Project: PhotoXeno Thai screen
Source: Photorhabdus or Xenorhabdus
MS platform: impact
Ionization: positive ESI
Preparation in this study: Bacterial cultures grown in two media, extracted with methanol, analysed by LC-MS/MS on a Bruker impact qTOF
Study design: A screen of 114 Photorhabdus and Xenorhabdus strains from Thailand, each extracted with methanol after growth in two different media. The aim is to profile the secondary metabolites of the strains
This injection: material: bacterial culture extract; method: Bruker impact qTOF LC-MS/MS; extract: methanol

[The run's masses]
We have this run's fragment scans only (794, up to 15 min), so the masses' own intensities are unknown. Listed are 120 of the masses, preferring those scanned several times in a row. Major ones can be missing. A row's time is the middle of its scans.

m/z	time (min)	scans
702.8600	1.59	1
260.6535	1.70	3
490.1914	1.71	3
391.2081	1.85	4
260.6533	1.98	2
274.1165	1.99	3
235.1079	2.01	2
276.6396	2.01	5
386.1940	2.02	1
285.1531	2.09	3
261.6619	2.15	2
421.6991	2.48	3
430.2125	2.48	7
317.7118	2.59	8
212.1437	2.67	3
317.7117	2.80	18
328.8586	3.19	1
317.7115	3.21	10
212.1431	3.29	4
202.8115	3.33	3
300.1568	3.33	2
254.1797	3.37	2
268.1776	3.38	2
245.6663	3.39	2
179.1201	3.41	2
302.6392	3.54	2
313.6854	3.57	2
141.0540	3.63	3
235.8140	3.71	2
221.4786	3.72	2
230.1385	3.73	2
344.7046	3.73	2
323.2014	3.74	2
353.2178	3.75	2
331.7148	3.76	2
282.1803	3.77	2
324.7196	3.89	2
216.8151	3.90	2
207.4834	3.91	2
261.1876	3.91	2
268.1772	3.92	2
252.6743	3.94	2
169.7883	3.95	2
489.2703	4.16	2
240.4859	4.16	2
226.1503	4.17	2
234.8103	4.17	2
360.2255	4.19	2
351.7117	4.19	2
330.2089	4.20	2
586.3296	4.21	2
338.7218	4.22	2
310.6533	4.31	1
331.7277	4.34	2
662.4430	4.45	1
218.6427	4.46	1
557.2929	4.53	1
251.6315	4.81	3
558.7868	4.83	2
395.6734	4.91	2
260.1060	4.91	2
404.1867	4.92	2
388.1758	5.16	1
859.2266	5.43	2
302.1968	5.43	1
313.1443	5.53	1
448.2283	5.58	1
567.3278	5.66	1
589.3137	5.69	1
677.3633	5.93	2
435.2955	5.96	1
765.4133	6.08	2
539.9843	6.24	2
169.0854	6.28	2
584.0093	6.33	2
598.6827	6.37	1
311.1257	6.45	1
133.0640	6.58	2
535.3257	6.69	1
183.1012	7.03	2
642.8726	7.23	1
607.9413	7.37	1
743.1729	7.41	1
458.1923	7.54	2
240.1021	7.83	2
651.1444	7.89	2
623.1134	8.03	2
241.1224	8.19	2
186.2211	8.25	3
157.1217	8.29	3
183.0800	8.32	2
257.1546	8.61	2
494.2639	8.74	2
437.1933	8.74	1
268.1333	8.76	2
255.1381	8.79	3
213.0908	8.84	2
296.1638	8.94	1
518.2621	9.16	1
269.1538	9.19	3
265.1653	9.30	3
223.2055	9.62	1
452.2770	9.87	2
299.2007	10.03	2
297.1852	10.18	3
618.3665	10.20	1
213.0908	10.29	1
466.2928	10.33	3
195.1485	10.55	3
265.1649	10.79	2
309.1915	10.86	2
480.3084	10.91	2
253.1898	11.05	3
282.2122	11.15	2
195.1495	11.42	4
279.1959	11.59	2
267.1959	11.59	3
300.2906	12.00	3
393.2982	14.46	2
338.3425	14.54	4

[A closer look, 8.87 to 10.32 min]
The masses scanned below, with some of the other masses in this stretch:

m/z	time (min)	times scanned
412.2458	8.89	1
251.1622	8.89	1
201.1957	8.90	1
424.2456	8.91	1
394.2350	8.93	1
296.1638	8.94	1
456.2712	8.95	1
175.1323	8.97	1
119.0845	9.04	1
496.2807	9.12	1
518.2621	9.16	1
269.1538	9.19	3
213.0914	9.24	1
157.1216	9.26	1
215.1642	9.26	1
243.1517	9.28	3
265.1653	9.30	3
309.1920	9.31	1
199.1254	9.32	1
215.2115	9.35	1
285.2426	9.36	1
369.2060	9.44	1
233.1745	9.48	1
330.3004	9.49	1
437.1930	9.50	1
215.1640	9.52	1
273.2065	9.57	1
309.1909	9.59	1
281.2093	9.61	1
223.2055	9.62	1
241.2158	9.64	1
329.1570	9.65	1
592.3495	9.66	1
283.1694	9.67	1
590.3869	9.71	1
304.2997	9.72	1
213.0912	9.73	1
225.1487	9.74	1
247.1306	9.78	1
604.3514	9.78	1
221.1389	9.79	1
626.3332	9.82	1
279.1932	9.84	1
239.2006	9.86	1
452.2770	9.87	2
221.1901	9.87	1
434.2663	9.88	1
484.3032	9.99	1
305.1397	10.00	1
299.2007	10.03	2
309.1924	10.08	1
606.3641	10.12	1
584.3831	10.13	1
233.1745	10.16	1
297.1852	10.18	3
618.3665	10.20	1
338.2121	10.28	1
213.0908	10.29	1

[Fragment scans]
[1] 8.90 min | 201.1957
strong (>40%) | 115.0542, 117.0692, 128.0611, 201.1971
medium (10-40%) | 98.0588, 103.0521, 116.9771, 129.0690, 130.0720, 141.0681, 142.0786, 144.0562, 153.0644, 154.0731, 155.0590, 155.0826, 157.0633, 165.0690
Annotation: Unknown.

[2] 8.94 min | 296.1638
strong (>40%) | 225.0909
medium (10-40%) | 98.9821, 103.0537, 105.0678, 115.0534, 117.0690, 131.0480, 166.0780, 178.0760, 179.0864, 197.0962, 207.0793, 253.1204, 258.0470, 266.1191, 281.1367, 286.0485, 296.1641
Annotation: Best ion formula, uncertain: C19H22NO2+. (p = 0.57).
Annotated peaks:
  103.0537 = C8H7+
  105.0678 = C8H9+
  115.0534 = C9H7+
  117.0690 = C9H9+
  131.0480 = C9H7O+
  179.0864 = C14H11+
  197.0962 = C14H13O+ loss of C5H9NO
  207.0793 = C15H11O+ loss of C4H11NO
  225.0909 = C15H13O2+ loss of C4H9N
  253.1204 = C17H17O2+ loss of C2H5N
  266.1191 = C17H16NO2+ loss of C2H6
  296.1641 = C19H22NO2+ precursor
Candidates for C19H21NO2 [M+H]+, with the chance of each:
  c1ccc2c(c1)OCC(c1ccc(CN3CCCC3)cc1)O2: 0.14
  c1ccc2c(c1)OCC(c1ccc(CNCC3CC3)cc1)O2: 0.05
  none of these: 0.81

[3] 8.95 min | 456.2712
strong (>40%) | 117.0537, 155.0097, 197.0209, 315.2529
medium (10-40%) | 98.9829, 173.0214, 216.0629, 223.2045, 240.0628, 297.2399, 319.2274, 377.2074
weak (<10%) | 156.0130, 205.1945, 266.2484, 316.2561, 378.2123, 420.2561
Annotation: A weak lead: LPE 15:0;O, C20H42NO8P, [M+H]+. (p = 0.78).
Annotated peaks:
  98.9829 = H4O4P+
  117.0537 = C5H9O3+
  155.0097 = C3H8O5P+
  205.1945 = C15H25+
  223.2045 = C15H27O+
  266.2484 = C17H32NO+
  297.2399 = C18H33O3+
  315.2529 = C18H35O4+
  377.2074 = C18H34O6P+

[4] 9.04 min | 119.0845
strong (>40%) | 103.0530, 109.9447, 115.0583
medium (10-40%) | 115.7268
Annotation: Best ion formula, uncertain: C9H11+. Some main peaks are unassigned, so the spectrum may be mixed.

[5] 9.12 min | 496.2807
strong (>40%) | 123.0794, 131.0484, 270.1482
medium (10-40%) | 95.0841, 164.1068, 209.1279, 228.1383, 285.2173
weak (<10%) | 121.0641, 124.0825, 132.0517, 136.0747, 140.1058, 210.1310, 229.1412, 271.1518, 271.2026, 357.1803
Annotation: Best ion formula, uncertain: C28H38N3O5+. (p = 0.58).
Annotated peaks:
  95.0841 = C7H11+
  121.0641 = C8H9O+
  123.0794 = C8H11O+
  131.0484 = C9H7O+
  136.0747 = C8H10NO+
  140.1058 = C8H14NO+
  164.1068 = C10H14NO+
  209.1279 = C11H17N2O2+
  228.1383 = C15H18NO+
  270.1482 = C17H20NO2+

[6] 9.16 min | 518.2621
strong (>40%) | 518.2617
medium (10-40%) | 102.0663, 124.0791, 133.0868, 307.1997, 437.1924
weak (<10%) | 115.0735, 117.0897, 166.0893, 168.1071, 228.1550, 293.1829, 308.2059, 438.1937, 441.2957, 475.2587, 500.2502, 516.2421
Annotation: Mass differences fit H2O to 500.2502, HNCO to 475.2587.

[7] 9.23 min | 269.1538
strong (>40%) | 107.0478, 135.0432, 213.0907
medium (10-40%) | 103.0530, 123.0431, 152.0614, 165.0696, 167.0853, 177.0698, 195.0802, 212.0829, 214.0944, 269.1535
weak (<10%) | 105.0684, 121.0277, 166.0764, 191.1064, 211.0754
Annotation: Reads as calcium adduct ion (CaC15H26Na+). (p = 0.51)

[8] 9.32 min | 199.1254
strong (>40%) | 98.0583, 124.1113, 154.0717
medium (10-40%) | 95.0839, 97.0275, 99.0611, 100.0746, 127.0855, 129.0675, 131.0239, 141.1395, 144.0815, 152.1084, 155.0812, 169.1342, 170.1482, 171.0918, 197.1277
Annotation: Low-mass fragments fit 141.1395 C8H17N2+.

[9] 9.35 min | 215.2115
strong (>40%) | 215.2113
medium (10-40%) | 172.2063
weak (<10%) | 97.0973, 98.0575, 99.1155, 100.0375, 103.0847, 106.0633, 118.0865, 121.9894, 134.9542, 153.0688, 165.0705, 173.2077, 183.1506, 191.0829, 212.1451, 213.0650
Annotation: Formula candidates: C12H27N2O+ 0.12. Mass differences fit HNCO to 172.2063. Low-mass fragments fit 172.2063 C11H26N+, 103.0847 C4H11N2O+, 99.1155 C7H15+.

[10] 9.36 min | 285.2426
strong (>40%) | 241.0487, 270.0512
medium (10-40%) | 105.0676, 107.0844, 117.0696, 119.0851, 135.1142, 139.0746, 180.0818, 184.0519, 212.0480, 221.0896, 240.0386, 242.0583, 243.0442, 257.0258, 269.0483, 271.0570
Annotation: Unassigned.

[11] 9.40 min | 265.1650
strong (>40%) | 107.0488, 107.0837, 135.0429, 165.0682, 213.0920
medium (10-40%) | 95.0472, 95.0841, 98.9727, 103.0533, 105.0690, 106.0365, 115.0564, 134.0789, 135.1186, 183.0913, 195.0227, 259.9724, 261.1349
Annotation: Not annotated.

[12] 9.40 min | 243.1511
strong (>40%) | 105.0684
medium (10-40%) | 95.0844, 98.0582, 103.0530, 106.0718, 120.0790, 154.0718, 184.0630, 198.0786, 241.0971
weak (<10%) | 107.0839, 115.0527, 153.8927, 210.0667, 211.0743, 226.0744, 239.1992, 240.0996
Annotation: Formula candidates: C12H23N2OS+ 0.12.

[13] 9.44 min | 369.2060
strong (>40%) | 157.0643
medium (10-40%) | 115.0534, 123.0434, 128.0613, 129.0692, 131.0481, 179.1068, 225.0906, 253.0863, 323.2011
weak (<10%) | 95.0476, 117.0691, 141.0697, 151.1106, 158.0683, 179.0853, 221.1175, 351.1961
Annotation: Formula candidates: C23H29O4+ 0.69; C20H33O4S+ 0.27. Assuming C23H29O4+: fragment formulas: 351.1961 C23H27O3+, 323.2011 C22H27O2+, 253.0863 C16H13O3+, 225.0906 C15H13O2+, 221.1175 C13H17O3+, 179.1068 C11H15O2+, 179.0853 C14H11+, 157.0643 C11H9O+, 151.1106 C10H15O+, 141.0697 C11H9+, 131.0481 C9H7O+, 129.0692 C10H9+, 123.0434 C7H7O2+, 117.0691 C9H9+, 115.0534 C9H7+, 95.0476 C6H7O+. Mass differences fit CH2O2 to 323.2011.

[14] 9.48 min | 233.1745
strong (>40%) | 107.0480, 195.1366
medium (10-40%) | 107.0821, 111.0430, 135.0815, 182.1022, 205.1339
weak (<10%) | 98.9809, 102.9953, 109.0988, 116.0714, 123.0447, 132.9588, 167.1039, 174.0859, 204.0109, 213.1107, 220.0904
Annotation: Formula candidates: C12H25O4+ 0.36.

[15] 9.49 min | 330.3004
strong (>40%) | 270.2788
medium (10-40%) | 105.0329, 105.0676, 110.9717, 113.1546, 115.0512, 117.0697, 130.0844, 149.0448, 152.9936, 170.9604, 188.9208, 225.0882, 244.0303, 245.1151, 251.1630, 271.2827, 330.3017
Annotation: Formula candidates: C19H40NO3+ 0.36. Mass differences fit C2H4O2 to 270.2788.

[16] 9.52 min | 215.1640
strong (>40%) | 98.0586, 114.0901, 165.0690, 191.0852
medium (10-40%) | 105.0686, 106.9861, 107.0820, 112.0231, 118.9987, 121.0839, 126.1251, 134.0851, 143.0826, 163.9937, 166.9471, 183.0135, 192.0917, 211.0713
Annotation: Low-mass fragments fit 121.0839 C5H13O3+.

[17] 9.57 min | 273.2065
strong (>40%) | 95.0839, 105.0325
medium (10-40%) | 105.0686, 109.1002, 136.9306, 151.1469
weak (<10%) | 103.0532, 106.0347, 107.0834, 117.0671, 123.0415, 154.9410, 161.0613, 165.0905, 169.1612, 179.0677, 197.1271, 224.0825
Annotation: Formula candidates: C15H29O4+ 0.34.

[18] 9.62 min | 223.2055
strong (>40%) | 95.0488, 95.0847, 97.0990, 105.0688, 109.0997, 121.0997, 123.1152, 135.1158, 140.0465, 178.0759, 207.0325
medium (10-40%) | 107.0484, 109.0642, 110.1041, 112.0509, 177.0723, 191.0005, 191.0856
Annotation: Best ion formula, uncertain: C15H27O+. Some main peaks are unassigned, so the spectrum may be mixed.

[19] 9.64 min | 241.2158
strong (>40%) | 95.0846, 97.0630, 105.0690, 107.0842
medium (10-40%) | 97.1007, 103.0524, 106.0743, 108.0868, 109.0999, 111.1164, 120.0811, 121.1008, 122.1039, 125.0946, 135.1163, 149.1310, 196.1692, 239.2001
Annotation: Formula candidates: C15H29O2+ 0.54. Assuming C15H29O2+: fragment formulas: 125.0946 C8H13O+, 121.1008 C9H13+, 111.1164 C8H15+, 109.0999 C8H13+, 107.0842 C8H11+, 105.0690 C8H9+, 97.1007 C7H13+, 97.0630 C6H9O+, 95.0846 C7H11+.

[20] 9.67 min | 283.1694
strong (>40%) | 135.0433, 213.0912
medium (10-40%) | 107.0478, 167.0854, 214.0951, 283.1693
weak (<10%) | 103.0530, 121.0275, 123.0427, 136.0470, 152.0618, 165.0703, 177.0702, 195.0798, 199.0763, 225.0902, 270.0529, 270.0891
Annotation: Best ion formula, uncertain: C19H23O2+. (p = 0.57).
Annotated peaks:
  103.0530 = C8H7+
  107.0478 = C7H7O+
  121.0275 = C7H5O2+
  123.0427 = C7H7O2+
  135.0433 = C8H7O2+
  165.0703 = C13H9+
  167.0854 = C13H11+
  195.0798 = C14H11O+ loss of C5H12O
  199.0763 = C13H11O2+ loss of C6H12
  213.0912 = C14H13O2+ loss of C5H10
  225.0902 = C15H13O2+ loss of C4H10
  283.1693 = C19H23O2+ precursor

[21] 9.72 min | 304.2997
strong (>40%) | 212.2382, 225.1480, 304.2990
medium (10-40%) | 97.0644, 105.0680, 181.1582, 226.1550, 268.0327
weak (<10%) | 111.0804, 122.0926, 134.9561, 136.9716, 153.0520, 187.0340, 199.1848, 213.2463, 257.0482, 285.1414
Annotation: Best ion formula, uncertain: C21H38N+. This scan alone may not settle the call. Some main peaks are unassigned, so the spectrum may be mixed.

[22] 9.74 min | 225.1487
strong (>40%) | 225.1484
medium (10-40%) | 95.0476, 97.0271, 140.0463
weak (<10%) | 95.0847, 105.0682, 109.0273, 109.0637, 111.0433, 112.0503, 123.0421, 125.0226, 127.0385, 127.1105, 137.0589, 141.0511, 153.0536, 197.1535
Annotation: Best ion formula, uncertain: C13H21O3+. (p = 0.57).
Annotated peaks:
  95.0476 = C6H7O+
  95.0847 = C7H11+
  97.0271 = C5H5O2+
  105.0682 = C8H9+
  109.0273 = C6H5O2+
  109.0637 = C7H9O+
  111.0433 = C6H7O2+
  123.0421 = C7H7O2+
  125.0226 = C6H5O3+
  127.0385 = C6H7O3+ loss of C7H14
  127.1105 = C8H15O+ loss of C5H6O2
  137.0589 = C8H9O2+ loss of C5H12O
  153.0536 = C8H9O3+ loss of C5H12
  197.1535 = C12H21O2+ loss of CO
  225.1484 = C13H21O3+ precursor

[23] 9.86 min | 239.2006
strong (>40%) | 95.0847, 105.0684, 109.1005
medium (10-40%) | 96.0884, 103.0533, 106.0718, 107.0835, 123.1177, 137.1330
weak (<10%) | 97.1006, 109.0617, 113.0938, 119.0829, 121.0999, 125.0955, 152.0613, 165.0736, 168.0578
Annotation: Best ion formula, uncertain: C15H27O2+. (p = 0.83).
Annotated peaks:
  95.0847 = C7H11+
  97.1006 = C7H13+
  103.0533 = C8H7+
  105.0684 = C8H9+
  107.0835 = C8H11+
  109.1005 = C8H13+
  113.0938 = C7H13O+
  121.0999 = C9H13+
  123.1177 = C9H15+
  125.0955 = C8H13O+
  137.1330 = C10H17+

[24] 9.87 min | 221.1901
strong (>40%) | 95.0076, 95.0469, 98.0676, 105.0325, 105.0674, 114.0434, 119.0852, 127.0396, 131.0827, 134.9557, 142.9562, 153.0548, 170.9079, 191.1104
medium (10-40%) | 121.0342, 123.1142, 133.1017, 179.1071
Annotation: Best ion formula, uncertain: C15H25O+. Another ion of the same compound would help confirm this. Some main peaks are unassigned, so the spectrum may be mixed.

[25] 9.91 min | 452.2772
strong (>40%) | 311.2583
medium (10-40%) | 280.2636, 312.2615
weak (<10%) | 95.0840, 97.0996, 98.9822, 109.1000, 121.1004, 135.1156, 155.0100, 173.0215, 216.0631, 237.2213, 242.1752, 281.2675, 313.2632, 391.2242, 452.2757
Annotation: Ion formula C21H43NO7P+; adduct and structure open. (p = 1.00). Likely class: Glycerophospholipids.
Annotated peaks:
  280.2636 = C18H34NO+
  311.2583 = C19H35O3+
  452.2757 = C21H43NO7P+ precursor

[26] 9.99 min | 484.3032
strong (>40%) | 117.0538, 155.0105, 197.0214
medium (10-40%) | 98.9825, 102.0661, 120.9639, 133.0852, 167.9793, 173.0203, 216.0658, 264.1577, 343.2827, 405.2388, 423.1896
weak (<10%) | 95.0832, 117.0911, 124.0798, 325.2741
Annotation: A weak lead: LPE 17:0;O, C22H46NO8P, [M+H]+. (p = 0.72).
Annotated peaks:
  95.0832 = C7H11+
  98.9825 = H4O4P+
  117.0538 = C5H9O3+
  117.0911 = C6H13O2+
  133.0852 = C6H13O3+
  264.1577 = C15H22NO3+
  325.2741 = C20H37O3+
  343.2827 = C20H39O4+
  405.2388 = C20H38O6P+

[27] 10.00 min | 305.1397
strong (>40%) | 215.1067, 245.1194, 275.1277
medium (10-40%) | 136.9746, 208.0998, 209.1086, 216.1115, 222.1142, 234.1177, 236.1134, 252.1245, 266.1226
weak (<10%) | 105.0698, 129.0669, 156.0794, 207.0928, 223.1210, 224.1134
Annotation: Mass differences fit CH2O to 275.1277, C2H4O2 to 245.1194.

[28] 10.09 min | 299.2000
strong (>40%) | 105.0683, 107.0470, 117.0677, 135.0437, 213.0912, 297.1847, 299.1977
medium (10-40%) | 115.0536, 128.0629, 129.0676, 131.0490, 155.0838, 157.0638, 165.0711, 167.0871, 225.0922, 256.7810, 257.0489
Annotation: Best ion formula, uncertain: C20H27O2+. (p = 0.75).
Annotated peaks:
  105.0683 = C8H9+
  107.0470 = C7H7O+
  115.0536 = C9H7+
  117.0677 = C9H9+
  129.0676 = C10H9+
  131.0490 = C9H7O+
  135.0437 = C8H7O2+
  155.0838 = C12H11+
  157.0638 = C11H9O+
  213.0912 = C14H13O2+ loss of C6H14
  299.1977 = C20H27O2+ precursor
Candidates, with the chance of each:
  Norethynodrel, C#CC1(O)CCC2C3CCC4=C(CCC(=O)C4)C3CCC21C as [M+H]+: 0.07
  15-deoxy-PGJ2, CCCCCC=CC=C1C(=O)C=CC1CC=CCCCC(=O)O as [M+H-H2O]+: 0.03
  none of these: 0.90

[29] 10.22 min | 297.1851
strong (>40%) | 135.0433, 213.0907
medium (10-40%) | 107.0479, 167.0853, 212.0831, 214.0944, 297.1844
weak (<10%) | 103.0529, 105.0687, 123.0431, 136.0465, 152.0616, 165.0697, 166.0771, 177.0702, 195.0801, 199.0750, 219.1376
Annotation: Reads as calcium adduct ion (CaC17H30Na+). (p = 0.53)

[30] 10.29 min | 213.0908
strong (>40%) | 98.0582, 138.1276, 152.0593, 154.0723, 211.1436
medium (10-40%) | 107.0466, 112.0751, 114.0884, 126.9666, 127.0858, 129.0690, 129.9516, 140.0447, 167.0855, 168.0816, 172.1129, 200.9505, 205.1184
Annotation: Mass differences fit CH2O2 to 167.0855. Low-mass fragments fit 138.1276 C9H16N+.

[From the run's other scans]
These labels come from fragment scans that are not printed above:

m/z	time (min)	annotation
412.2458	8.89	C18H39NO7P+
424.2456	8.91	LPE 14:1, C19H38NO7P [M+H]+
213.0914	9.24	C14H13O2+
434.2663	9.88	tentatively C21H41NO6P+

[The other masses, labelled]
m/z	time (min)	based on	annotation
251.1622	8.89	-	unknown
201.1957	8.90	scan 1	unknown
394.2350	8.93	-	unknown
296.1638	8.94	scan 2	tentatively C19H22NO2+
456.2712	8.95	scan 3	tentatively LPE 15:0;O, C20H42NO8P [M+H]+
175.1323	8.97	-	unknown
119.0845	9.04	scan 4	tentatively C9H11+ (the spectrum may be mixed)
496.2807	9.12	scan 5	tentatively C28H38N3O5+
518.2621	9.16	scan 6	unknown
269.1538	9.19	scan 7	probably a calcium adduct ion
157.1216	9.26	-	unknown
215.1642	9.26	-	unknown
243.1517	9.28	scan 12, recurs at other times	unknown (perhaps background, or a peak's tail)
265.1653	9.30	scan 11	unknown
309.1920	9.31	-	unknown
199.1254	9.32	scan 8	unknown
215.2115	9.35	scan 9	unknown
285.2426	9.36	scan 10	unknown
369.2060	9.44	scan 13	unknown
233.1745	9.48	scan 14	unknown
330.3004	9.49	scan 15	unknown
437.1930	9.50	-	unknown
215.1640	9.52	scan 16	unknown
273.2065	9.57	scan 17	unknown
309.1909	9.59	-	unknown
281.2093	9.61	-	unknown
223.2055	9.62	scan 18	tentatively C15H27O+ (the spectrum may be mixed)
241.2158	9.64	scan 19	unknown
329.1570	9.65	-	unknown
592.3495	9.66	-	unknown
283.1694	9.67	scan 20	tentatively C19H23O2+
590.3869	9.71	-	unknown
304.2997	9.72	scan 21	tentatively C21H38N+ (the spectrum may be mixed)
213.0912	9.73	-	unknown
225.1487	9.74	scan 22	tentatively C13H21O3+
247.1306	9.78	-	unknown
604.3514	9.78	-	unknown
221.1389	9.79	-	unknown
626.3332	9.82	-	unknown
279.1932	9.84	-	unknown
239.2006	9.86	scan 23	tentatively C15H27O2+
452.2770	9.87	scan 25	C21H43NO7P+
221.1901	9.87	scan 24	tentatively C15H25O+ (the spectrum may be mixed)
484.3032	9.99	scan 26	tentatively LPE 17:0;O, C22H46NO8P [M+H]+
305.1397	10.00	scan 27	unknown
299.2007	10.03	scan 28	tentatively C20H27O2+
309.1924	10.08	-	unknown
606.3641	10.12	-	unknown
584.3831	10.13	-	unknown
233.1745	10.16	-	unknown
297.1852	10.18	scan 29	probably a calcium adduct ion
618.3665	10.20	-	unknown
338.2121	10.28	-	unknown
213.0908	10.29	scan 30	unknown